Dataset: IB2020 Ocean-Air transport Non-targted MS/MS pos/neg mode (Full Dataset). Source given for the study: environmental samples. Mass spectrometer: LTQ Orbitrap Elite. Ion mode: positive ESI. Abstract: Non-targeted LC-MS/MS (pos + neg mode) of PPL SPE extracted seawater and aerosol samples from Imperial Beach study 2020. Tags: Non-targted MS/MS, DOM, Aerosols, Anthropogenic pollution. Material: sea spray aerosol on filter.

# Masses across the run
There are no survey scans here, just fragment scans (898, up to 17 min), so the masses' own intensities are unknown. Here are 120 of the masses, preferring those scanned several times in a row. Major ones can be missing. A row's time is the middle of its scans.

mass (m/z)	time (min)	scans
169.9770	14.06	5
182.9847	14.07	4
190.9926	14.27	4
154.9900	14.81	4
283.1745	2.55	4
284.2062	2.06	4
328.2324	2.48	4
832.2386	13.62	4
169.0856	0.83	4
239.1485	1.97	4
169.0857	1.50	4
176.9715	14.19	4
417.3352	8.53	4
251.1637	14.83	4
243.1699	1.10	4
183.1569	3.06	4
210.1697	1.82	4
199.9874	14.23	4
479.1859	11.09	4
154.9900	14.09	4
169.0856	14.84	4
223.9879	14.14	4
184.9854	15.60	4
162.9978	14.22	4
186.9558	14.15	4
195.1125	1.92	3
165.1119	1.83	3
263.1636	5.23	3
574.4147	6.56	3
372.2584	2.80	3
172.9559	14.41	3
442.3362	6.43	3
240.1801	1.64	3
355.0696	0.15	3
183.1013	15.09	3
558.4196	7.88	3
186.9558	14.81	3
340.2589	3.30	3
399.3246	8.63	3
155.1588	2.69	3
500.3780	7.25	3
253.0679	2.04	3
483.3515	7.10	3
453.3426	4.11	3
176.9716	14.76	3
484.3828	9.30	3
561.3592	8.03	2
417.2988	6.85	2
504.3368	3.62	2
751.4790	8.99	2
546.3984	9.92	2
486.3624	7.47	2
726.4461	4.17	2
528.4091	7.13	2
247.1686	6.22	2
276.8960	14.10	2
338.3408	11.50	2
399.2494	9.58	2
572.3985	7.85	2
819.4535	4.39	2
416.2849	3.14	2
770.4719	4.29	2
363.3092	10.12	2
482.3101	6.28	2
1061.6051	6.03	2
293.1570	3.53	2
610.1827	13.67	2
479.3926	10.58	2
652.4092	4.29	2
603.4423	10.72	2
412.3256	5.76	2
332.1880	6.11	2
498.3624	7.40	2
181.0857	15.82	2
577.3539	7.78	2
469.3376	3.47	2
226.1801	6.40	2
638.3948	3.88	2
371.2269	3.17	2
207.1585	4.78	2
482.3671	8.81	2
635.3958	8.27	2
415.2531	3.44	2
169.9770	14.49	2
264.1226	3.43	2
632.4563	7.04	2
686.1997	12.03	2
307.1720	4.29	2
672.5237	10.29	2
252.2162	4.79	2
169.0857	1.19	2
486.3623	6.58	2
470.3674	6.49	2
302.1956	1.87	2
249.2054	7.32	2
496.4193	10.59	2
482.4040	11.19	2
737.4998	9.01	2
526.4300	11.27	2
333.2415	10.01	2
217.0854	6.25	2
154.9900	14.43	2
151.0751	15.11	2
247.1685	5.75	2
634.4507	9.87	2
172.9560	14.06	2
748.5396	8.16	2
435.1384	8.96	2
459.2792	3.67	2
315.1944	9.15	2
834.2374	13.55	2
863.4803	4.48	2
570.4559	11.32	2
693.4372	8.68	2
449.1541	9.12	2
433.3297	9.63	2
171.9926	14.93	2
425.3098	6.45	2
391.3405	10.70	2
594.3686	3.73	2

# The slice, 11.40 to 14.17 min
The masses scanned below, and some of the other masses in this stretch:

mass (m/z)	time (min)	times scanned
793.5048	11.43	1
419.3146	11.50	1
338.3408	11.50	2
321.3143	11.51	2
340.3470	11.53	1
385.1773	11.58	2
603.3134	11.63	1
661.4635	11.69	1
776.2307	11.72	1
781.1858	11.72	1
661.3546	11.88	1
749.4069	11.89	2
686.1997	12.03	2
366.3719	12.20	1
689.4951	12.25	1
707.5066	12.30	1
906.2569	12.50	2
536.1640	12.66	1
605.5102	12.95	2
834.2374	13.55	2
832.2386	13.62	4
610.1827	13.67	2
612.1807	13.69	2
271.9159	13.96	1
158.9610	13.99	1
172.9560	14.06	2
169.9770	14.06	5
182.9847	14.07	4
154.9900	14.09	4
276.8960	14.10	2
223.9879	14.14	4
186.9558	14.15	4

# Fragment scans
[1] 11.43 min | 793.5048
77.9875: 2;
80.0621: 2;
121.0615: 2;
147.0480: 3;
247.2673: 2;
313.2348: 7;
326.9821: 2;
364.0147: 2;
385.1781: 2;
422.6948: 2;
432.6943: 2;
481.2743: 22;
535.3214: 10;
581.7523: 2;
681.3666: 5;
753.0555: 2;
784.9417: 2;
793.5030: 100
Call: C42H74NaO12+; most likely C42H74O12 as [M+Na]+. No structure assigned. Another ion of the same compound would help confirm this. (p = 0.72).
Annotated peaks: m/z 121.0615 C6H10NaO+; m/z 385.1781 C26H25O3+; m/z 481.2743 C24H42NaO8+; m/z 535.3214 C28H48NaO8+; m/z 793.5030 C42H74NaO12+ precursor

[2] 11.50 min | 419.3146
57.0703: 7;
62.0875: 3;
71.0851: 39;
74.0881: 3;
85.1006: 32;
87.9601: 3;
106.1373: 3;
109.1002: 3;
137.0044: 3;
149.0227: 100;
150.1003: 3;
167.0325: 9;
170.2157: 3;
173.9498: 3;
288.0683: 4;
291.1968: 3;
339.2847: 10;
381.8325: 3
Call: Tentative formulas, best first: C26H43O4+ 0.52. Top candidate: [M+H]+ of C26H42O4. Assuming C26H43O4+: fragments: 167.0325 C8H7O4+, 149.0227 C8H5O3+, 85.1006 C6H13+, 71.0851 C5H11+, 57.0703 C4H9+. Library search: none.

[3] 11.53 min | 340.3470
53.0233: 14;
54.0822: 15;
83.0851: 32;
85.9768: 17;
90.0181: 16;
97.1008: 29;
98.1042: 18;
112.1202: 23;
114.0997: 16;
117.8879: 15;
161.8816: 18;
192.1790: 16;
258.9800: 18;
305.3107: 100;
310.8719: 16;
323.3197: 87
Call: Best ion formula, uncertain: C22H44NO+. What was isolated is the M+2 isotope of that ion.

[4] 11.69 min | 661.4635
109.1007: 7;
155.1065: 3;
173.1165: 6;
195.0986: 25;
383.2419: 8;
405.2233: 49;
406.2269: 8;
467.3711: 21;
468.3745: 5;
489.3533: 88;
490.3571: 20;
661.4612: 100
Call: Best ion formula, uncertain: C37H66NaO8+.
Annotated peaks: m/z 109.1007 C8H13+; m/z 173.1165 C9H17O3+; m/z 195.0986 C9H16NaO3+; m/z 383.2419 C21H35O6+; m/z 405.2233 C21H34NaO6+; m/z 467.3711 C28H51O5+; m/z 489.3533 C28H50NaO5+; m/z 661.4612 C37H66NaO8+ precursor

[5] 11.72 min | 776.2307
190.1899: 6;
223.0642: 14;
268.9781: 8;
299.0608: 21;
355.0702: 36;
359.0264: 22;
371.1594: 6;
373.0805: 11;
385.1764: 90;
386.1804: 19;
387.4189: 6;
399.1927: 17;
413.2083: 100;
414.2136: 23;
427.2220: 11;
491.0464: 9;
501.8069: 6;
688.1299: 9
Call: Likely siloxane background ion. This scan alone may not settle the call. (p = 0.93)

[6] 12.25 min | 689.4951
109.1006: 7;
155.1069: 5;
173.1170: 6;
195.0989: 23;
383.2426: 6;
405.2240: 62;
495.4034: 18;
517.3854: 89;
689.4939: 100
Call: Best ion formula, uncertain: C39H70NaO8+.
Annotated peaks: m/z 109.1006 C8H13+; m/z 155.1069 C9H15O2+; m/z 173.1170 C9H17O3+; m/z 195.0989 C9H16NaO3+; m/z 405.2240 C21H34NaO6+; m/z 495.4034 C30H55O5+; m/z 689.4939 C39H70NaO8+ precursor

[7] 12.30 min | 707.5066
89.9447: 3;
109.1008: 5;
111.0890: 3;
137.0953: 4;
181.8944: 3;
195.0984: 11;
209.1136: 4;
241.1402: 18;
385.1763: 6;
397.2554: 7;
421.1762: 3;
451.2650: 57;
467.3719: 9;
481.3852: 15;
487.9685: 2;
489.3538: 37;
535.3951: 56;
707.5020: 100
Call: C39H72NaO9+; most likely C39H72O9 as [M+Na]+. No structure assigned. (p = 0.82). Likely class: Glycerolipids.
Annotated peaks: m/z 109.1008 C8H13+; m/z 137.0953 C9H13O+; m/z 195.0984 C9H16NaO3+; m/z 209.1136 C10H18NaO3+; m/z 241.1402 C11H22NaO4+; m/z 397.2554 C20H38NaO6+; m/z 451.2650 C23H40NaO7+; m/z 467.3719 C28H51O5+; m/z 481.3852 C27H54NaO5+; m/z 489.3538 C28H50NaO5+; m/z 535.3951 C30H56NaO6+; m/z 707.5020 C39H72NaO9+ precursor

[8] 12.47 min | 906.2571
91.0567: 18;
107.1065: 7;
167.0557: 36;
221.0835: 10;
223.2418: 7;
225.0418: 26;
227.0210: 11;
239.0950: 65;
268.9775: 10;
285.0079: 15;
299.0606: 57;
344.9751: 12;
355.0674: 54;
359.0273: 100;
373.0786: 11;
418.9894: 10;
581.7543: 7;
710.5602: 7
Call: Likely siloxane background ion. (p = 0.95)

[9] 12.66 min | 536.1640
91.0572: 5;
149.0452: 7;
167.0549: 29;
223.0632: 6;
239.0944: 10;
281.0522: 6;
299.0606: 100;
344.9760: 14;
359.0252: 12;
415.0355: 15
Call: Likely siloxane background ion. (p = 0.95)

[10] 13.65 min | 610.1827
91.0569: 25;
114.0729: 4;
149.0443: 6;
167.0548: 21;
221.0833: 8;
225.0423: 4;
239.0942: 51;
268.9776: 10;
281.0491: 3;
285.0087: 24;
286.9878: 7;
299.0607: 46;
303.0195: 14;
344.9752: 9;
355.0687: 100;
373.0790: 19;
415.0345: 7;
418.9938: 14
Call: Likely siloxane background ion. (p = 0.95)

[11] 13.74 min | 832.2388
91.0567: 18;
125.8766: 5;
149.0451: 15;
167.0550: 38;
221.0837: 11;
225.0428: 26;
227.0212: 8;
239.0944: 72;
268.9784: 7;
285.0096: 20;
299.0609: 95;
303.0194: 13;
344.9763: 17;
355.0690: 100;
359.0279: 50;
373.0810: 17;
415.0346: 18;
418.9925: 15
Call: Likely siloxane background ion. (p = 0.95)

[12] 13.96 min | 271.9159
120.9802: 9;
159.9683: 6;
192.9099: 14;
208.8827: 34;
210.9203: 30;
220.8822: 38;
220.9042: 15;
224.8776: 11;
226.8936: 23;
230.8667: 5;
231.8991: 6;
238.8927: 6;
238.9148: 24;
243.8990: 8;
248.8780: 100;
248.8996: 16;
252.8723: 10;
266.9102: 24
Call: Likely inorganic or metal-containing ion. (p = 0.80)

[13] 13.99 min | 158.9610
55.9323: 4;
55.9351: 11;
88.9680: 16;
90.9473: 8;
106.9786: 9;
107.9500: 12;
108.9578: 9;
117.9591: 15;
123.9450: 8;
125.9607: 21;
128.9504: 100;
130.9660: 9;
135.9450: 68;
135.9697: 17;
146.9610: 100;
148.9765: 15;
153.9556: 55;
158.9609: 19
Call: Likely inorganic or metal-containing ion. (p = 0.80)

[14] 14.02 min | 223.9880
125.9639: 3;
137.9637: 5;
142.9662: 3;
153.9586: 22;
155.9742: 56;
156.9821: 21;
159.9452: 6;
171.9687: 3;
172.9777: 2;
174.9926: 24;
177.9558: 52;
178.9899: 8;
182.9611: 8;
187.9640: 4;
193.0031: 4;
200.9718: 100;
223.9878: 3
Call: Likely inorganic or metal-containing ion. (p = 0.80)

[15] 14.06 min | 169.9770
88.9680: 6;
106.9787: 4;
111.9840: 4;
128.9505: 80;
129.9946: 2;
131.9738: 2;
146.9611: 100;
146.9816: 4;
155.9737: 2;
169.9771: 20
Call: Likely inorganic or metal-containing ion. (p = 0.80)

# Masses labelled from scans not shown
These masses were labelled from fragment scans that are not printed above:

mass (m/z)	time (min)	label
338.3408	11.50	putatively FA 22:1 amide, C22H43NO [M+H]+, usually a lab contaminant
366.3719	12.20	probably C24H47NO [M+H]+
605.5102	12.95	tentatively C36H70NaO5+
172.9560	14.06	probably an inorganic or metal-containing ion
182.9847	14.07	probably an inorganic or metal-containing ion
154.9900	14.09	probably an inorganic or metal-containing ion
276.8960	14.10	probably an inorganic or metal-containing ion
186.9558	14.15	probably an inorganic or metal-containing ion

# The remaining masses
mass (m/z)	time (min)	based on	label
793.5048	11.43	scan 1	probably C42H74O12 [M+Na]+
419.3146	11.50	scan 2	unlabelled
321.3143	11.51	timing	probably [M+H-NH3]+ of the molecule that gives 338.3408 (putatively FA 22:1 amide), usually a lab contaminant
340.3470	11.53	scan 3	perhaps an isotope peak of C22H44NO+
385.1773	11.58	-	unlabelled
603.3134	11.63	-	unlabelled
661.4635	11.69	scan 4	tentatively C37H66NaO8+
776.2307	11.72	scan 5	probably a siloxane background ion
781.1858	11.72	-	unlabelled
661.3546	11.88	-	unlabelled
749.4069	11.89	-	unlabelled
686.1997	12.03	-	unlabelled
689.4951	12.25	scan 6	tentatively C39H70NaO8+
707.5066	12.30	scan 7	probably C39H72O9 [M+Na]+
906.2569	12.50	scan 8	probably a siloxane background ion
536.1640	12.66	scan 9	probably a siloxane background ion
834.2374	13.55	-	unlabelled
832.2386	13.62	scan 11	probably a siloxane background ion
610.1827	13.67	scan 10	probably a siloxane background ion
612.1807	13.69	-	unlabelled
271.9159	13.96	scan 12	probably an inorganic or metal-containing ion
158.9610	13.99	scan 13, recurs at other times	probably an inorganic or metal-containing ion (perhaps background, or a peak's tail)
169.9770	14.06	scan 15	probably an inorganic or metal-containing ion
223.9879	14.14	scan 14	probably an inorganic or metal-containing ion

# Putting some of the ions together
- At 11.50 min, 2 masses probably come from one molecule, putatively FA 22:1 amide (C22H43NO), usually a lab contaminant: 338.3408 [M+H]+ and 321.3143 [M+H-NH3]+.